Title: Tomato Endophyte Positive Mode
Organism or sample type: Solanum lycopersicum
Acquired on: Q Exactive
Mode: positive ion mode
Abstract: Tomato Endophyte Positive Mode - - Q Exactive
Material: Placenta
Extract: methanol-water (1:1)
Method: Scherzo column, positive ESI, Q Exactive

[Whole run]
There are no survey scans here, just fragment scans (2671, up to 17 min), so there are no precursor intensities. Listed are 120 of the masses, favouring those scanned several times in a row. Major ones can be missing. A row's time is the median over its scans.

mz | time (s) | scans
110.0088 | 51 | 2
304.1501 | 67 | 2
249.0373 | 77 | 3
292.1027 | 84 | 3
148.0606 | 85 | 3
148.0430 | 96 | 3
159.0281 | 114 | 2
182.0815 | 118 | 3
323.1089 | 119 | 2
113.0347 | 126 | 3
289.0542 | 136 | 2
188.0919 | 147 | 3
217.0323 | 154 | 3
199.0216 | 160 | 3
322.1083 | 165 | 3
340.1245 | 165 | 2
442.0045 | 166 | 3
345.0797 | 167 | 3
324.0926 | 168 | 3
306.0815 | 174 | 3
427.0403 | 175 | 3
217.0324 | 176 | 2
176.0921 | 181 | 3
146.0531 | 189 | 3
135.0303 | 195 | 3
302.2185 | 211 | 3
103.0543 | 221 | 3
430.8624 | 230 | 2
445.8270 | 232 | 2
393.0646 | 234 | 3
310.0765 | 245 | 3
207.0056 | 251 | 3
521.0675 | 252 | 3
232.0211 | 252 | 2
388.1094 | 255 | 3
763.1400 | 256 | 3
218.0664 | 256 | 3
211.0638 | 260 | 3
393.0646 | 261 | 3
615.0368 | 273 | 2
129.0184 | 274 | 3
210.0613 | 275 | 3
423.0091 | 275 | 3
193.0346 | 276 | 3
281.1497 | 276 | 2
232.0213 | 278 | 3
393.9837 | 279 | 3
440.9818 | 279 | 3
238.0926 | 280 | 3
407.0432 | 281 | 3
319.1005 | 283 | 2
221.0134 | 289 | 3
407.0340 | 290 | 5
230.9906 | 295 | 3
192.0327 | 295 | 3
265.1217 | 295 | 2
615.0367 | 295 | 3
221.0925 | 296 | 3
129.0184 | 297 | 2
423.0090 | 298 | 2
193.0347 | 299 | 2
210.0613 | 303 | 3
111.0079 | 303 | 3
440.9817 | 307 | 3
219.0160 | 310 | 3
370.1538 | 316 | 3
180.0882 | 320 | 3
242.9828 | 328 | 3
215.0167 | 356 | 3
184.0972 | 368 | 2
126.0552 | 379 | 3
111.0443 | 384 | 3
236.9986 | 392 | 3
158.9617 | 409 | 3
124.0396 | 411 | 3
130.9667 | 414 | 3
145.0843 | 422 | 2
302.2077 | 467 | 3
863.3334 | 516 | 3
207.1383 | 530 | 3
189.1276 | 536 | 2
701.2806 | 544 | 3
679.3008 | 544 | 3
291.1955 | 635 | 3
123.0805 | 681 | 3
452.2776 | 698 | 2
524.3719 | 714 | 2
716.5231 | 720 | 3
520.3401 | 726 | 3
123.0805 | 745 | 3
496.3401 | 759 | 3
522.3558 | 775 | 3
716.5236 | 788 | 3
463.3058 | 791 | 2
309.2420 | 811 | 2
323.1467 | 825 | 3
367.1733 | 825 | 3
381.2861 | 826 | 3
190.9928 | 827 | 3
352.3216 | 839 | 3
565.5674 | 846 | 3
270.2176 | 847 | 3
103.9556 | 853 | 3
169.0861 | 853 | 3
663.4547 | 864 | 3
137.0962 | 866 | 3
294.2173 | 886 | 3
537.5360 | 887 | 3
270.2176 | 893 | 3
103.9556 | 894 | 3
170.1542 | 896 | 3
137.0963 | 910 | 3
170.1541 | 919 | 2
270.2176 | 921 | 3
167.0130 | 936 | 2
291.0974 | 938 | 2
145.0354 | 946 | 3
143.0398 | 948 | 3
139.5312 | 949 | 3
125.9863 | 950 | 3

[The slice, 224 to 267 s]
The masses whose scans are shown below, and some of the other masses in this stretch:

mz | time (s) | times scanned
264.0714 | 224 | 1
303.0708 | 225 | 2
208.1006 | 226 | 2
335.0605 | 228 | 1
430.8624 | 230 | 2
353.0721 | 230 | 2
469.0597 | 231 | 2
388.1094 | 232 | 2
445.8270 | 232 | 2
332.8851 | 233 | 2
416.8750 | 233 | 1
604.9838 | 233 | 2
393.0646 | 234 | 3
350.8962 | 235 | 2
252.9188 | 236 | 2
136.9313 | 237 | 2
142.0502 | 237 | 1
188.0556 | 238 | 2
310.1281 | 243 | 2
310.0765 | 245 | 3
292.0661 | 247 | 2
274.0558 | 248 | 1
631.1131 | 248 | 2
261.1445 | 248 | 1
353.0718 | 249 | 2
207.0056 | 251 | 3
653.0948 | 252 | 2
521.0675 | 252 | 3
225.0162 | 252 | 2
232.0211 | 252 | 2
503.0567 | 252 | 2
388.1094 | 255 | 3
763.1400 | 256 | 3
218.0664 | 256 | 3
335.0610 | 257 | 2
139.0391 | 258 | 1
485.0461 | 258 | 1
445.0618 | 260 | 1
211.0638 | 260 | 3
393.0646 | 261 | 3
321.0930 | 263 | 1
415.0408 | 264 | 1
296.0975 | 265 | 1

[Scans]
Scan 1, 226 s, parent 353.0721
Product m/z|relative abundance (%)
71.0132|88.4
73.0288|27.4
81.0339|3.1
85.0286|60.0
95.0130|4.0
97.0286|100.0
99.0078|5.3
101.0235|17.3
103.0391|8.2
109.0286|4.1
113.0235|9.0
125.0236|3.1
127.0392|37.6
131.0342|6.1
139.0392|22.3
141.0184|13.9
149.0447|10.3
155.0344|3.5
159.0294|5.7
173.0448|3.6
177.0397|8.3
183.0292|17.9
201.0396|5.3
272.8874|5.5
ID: Ion formula C12H17O12+; adduct and structure open.
Peaks: 201.0396 C8H9O6+; 183.0292 C8H7O5+; 177.0397 C6H9O6+; 159.0294 C6H7O5+; 149.0447 C5H9O5+; 141.0184 C6H5O4+; 139.0392 C7H7O3+; 131.0342 C5H7O4+; 127.0392 C6H7O3+; 113.0235 C5H5O3+; 109.0286 C6H5O2+; 103.0391 C4H7O3+; 101.0235 C4H5O3+; 99.0078 C4H3O3+; 97.0286 C5H5O2+; 85.0286 C4H5O2+; 73.0288 C3H5O2+; 71.0132 C3H3O2+

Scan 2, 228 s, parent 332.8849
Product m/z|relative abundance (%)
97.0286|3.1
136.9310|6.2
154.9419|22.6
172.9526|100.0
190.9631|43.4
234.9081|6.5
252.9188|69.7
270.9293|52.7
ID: Likely inorganic or metal-containing ion.

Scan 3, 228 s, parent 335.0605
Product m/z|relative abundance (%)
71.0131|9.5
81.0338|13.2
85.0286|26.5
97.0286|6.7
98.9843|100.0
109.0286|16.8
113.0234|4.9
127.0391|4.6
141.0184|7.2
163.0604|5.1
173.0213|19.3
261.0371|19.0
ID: Ion formula probably C12H15O11+. This ion alone may not settle the call. Some main peaks are unassigned, so the spectrum may be mixed.

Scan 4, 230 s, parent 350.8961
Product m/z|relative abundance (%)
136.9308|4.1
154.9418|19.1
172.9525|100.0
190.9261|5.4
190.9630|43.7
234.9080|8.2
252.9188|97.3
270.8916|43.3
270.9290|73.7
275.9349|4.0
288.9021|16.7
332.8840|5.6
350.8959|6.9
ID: Likely inorganic or metal-containing ion.

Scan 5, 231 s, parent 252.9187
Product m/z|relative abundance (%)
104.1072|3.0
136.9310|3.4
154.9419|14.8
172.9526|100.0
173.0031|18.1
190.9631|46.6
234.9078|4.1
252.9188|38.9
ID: Likely inorganic or metal-containing ion.

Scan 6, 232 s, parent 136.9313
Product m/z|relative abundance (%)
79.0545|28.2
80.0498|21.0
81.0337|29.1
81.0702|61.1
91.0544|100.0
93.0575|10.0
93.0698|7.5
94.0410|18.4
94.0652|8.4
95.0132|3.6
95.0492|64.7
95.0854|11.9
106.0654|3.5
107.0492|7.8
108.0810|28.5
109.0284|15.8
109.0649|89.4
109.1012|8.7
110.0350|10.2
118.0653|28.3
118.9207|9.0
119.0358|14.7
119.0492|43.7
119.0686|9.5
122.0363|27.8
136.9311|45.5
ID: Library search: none. No confident formula.

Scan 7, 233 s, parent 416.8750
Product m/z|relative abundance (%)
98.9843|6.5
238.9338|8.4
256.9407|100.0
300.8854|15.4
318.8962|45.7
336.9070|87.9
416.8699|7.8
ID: Likely inorganic or metal-containing ion.

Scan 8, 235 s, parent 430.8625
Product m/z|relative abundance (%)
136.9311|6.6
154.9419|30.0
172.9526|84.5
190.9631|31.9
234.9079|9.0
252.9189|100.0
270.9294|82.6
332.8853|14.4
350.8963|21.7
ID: Likely inorganic or metal-containing ion.

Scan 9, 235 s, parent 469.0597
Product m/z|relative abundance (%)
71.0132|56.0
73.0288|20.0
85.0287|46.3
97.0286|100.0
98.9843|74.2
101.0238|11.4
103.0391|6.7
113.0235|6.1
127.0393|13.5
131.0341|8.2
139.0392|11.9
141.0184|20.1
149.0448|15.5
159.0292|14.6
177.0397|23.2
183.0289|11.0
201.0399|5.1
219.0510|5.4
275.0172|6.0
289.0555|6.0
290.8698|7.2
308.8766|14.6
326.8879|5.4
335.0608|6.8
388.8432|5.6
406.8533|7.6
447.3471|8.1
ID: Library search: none. Candidate ion formulas, none certain: C12H22O17P+, score 0.29; C17H18NaO14+, score 0.08. By mass alone: 139.0392 C7H7O3+, 127.0393 C6H7O3+, 113.0235 C5H5O3+, 103.0391 C4H7O3+, 101.0238 C4H5O3+, 97.0286 C5H5O2+, 85.0287 C4H5O2+, 73.0288 C3H5O2+, 71.0132 C3H3O2+.

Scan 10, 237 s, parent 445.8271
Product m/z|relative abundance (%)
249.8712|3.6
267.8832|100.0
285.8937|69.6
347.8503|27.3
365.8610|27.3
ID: Likely inorganic or metal-containing ion.

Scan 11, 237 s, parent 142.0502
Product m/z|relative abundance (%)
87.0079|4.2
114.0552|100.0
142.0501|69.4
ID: Ion formula probably C6H8NO3+.
Peaks: 142.0501 precursor; 114.0552 C5H8NO2+ (loss of CO); 87.0079 C3H3O3+ (loss of C3H5N)

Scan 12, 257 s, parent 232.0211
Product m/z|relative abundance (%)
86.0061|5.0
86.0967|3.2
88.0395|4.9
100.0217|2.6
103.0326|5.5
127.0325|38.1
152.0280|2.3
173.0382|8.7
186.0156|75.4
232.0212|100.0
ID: Likely formula C7H9N3O2S2 ([M+H]+, ion C7H10N3O2S2+).
Peaks: 232.0212 precursor; 186.0156 C6H8N3S2+ (loss of CH2O2); 173.0382 C6H9N2O2S+ (loss of CHNS); 127.0325 C5H7N2S+; 103.0326 C3H7N2S+; 88.0395 C3H6NO2+; 86.0061 C3H4NS+
Structure candidates for C7H9N3O2S2 [M+H]+, most likely first: O=C(O)C1CSC(N2CCNC2=S)=N1 (in silico): 13%; O=C(O)C1CSC(NC2=NCCS2)=N1 (in silico): 3%; not listed: 84%

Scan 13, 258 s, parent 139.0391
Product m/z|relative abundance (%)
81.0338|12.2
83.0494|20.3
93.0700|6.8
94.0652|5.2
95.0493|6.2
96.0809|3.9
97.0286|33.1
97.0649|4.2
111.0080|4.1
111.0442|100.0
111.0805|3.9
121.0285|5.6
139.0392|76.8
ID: Ion formula C7H7O3+; adduct and structure open.
Peaks: 139.0392 precursor; 121.0285 C7H5O2+ (loss of H2O); 111.0442 C6H7O2+ (loss of CO); 111.0080 C5H3O3+ (loss of C2H4); 97.0286 C5H5O2+ (loss of C2H2O); 95.0493 C6H7O+ (loss of CO2); 83.0494 C5H7O+ (loss of C2O2); 81.0338 C5H5O+ (loss of C2H2O2)

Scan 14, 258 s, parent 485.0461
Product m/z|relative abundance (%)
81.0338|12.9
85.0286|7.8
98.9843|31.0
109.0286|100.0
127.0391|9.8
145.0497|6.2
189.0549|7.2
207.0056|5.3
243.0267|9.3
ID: Ion formula C12H23O16P2+; adduct and structure open.
Peaks: 243.0267 C6H12O8P+; 207.0056 C6H8O6P+; 189.0549 C11H9O3+; 145.0497 C6H9O4+; 127.0391 C6H7O3+; 109.0286 C6H5O2+; 98.9843 H4O4P+; 85.0286 C4H5O2+; 81.0338 C5H5O+
Structure candidates for C12H24O17P2 [M+H-H2O]+, most likely first: O=P(O)(O)OCC1OC(OC2C(COP(=O)(O)O)OC(O)C(O)C2O)C(O)C(O)C1O: 14%; O=P(O)(O)OCC1OC(OP(=O)(O)OCC2OC(O)C(O)C(O)C2O)C(O)C(O)C1O: 10%; not listed: 76%

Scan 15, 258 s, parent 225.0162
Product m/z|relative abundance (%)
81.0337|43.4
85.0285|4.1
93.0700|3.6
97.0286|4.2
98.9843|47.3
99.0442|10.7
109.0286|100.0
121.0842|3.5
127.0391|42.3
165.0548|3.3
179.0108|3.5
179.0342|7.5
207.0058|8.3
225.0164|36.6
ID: Ion formula C6H10O7P+; adduct and structure open.
Peaks: 225.0164 precursor; 207.0058 C6H8O6P+ (loss of H2O); 127.0391 C6H7O3+ (loss of H3PO4); 109.0286 C6H5O2+; 99.0442 C5H7O2+; 98.9843 H4O4P+; 97.0286 C5H5O2+; 85.0285 C4H5O2+; 81.0337 C5H5O+
Structure candidates, most likely first: O=P1(O)OCC2OC(O)C(O)C(O)C2O1 as [M+H-H2O]+: 6%; O=C1C=CC(C(O)COP(=O)(O)O)O1 as [M+H]+: 4%; O=C1COP(=O)(O)OCC(O)C(O)C1O as [M+H-H2O]+: 4%; not listed: 86%

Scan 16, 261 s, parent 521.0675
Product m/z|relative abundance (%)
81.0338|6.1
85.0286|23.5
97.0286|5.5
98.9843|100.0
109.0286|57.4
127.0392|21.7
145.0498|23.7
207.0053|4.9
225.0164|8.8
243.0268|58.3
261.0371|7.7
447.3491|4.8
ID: Ion formula C12H27O18P2+; adduct and structure open. Class: Organooxygen compounds.
Peaks: 261.0371 C6H14O9P+; 243.0268 C6H12O8P+; 225.0164 C6H10O7P+; 207.0053 C6H8O6P+; 145.0498 C6H9O4+; 127.0392 C6H7O3+; 109.0286 C6H5O2+; 98.9843 H4O4P+; 97.0286 C5H5O2+; 85.0286 C4H5O2+; 81.0338 C5H5O+

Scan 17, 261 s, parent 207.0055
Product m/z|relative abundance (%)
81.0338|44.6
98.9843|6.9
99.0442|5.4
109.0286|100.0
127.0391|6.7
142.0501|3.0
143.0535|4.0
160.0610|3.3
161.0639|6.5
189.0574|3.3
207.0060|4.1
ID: Ion formula C6H8O6P+; adduct and structure open.
Peaks: 207.0060 precursor; 127.0391 C6H7O3+ (loss of HPO3); 109.0286 C6H5O2+ (loss of H3PO4); 99.0442 C5H7O2+; 98.9843 H4O4P+; 81.0338 C5H5O+

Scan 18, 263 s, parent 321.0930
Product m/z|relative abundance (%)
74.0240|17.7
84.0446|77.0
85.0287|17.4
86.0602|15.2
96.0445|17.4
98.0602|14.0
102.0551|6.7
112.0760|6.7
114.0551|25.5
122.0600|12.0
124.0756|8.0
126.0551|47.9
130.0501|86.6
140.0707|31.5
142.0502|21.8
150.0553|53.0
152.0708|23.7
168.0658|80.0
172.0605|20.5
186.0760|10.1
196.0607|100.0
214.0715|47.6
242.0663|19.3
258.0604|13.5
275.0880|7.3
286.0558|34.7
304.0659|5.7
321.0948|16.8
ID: Ion formula C11H17N2O9+; adduct and structure open.
Peaks: 321.0948 precursor; 304.0659 C11H14NO9+ (loss of NH3); 286.0558 C11H12NO8+ (loss of H2O + NH3); 275.0880 C10H15N2O7+ (loss of CH2O2); 258.0604 C10H12NO7+ (loss of CH5NO2); 242.0663 C10H12NO6+ (loss of CH5NO3); 214.0715 C9H12NO5+; 196.0607 C9H10NO4+; 186.0760 C8H12NO4+; 172.0605 C7H10NO4+; 168.0658 C8H10NO3+; 152.0708 C8H10NO2+; 150.0553 C8H8NO2+; 142.0502 C6H8NO3+; 140.0707 C7H10NO2+; 130.0501 C5H8NO3+; 126.0551 C6H8NO2+; 124.0756 C7H10NO+; 122.0600 C7H8NO+; 114.0551 C5H8NO2+; 112.0760 C6H10NO+; 102.0551 C4H8NO2+; 98.0602 C5H8NO+; 96.0445 C5H6NO+; 86.0602 C4H8NO+; 85.0287 C4H5O2+; 84.0446 C4H6NO+; 74.0240 C2H4NO2+

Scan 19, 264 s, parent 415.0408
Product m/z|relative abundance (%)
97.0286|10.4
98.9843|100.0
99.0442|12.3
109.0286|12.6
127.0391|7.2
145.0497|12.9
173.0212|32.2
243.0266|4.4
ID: Likely formula C9H20O14P2 ([M+H]+, ion C9H21O14P2+).
Peaks: 243.0266 C6H12O8P+; 173.0212 C3H10O6P+; 145.0497 C6H9O4+; 127.0391 C6H7O3+; 109.0286 C6H5O2+; 99.0442 C5H7O2+; 98.9843 H4O4P+; 97.0286 C5H5O2+
Structure candidates for C9H20O14P2 [M+H]+, most likely first: O=P(O)(O)OC1C(O)C(O)C(OP(=O)(O)OCC(O)CO)C(O)C1O: 18%; O=P(O)(O)OCC(O)COC1OC(COP(=O)(O)O)C(O)C(O)C1O (in silico): 3%; not listed: 79%

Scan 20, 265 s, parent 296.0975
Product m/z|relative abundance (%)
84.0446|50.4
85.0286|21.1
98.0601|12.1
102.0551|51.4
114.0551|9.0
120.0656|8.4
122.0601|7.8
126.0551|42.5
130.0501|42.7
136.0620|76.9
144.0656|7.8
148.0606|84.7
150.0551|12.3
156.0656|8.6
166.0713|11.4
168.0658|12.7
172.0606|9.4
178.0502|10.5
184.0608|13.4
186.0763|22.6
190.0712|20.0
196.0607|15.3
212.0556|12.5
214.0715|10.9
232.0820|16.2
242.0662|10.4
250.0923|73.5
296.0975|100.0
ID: Ion formula C10H18NO9+; adduct and structure open. This ion alone may not settle the call.
Peaks: 296.0975 precursor; 250.0923 C9H16NO7+ (loss of CH2O2); 242.0662 C10H12NO6+ (loss of 3 H2O); 232.0820 C9H14NO6+ (loss of CH2O2 + H2O); 214.0715 C9H12NO5+; 212.0556 C9H10NO5+; 196.0607 C9H10NO4+; 190.0712 C7H12NO5+; 186.0763 C8H12NO4+; 184.0608 C8H10NO4+; 178.0502 C9H8NO3+; 172.0606 C7H10NO4+; 168.0658 C8H10NO3+; 166.0713 C5H12NO5+; 156.0656 C7H10NO3+; 150.0551 C8H8NO2+; 148.0606 C5H10NO4+; 144.0656 C6H10NO3+; 130.0501 C5H8NO3+; 126.0551 C6H8NO2+; 122.0601 C7H8NO+; 120.0656 C4H10NO3+; 114.0551 C5H8NO2+; 102.0551 C4H8NO2+; 98.0601 C5H8NO+; 85.0286 C4H5O2+; 84.0446 C4H6NO+

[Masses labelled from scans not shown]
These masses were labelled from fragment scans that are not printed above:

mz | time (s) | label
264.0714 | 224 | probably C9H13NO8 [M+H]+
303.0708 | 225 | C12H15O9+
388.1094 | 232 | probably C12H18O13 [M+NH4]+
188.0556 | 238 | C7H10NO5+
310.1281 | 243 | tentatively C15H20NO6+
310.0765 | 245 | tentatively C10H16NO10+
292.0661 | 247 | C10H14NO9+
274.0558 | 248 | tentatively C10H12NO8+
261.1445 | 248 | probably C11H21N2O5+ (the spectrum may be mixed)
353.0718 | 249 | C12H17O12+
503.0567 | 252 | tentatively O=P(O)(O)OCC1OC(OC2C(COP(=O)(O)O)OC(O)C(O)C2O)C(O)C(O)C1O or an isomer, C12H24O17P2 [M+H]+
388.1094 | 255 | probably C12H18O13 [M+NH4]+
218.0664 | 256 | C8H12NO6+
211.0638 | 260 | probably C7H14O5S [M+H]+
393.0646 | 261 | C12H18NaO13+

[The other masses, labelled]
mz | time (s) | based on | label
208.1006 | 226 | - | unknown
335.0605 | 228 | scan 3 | tentatively C12H15O11+ (the spectrum may be mixed)
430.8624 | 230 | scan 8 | probably an inorganic or metal-containing ion
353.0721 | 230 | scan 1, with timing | probably [M+H-H2O]+ of the molecule that gives 388.1094 (C12H18O13)
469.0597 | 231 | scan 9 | unknown
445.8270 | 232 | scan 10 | probably an inorganic or metal-containing ion
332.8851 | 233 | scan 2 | probably an inorganic or metal-containing ion
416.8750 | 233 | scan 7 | probably an inorganic or metal-containing ion
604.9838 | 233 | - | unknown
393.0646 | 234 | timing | probably [M+Na]+ of the molecule that gives 388.1094 (C12H18O13)
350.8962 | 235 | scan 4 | probably an inorganic or metal-containing ion
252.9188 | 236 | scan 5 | probably an inorganic or metal-containing ion
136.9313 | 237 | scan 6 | unknown
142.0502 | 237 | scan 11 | tentatively C6H8NO3+
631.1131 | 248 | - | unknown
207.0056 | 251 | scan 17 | C6H8O6P+
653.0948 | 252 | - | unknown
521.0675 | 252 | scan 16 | C12H27O18P2+
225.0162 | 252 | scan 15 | C6H10O7P+
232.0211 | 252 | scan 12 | probably C7H9N3O2S2 [M+H]+
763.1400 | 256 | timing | probably [2M+Na]+ of the molecule that gives 388.1094 (C12H18O13)
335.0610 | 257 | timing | probably [M+H-2H2O]+ of the molecule that gives 388.1094 (C12H18O13)
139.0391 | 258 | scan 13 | C7H7O3+
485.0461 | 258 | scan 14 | C12H23O16P2+
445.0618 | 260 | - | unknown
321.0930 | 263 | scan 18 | C11H17N2O9+
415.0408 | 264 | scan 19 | probably C9H20O14P2 [M+H]+
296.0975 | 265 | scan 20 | probably C10H18NO9+

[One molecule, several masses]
- At 232 s, 3 masses probably come from one molecule, C12H18O13: 388.1094 [M+NH4]+, 393.0646 [M+Na]+ and 353.0721 [M+H-H2O]+.
- At 255 s, 3 masses probably come from one molecule, C12H18O13: 388.1094 [M+NH4]+, 335.0610 [M+H-2H2O]+ and 763.1400 [2M+Na]+.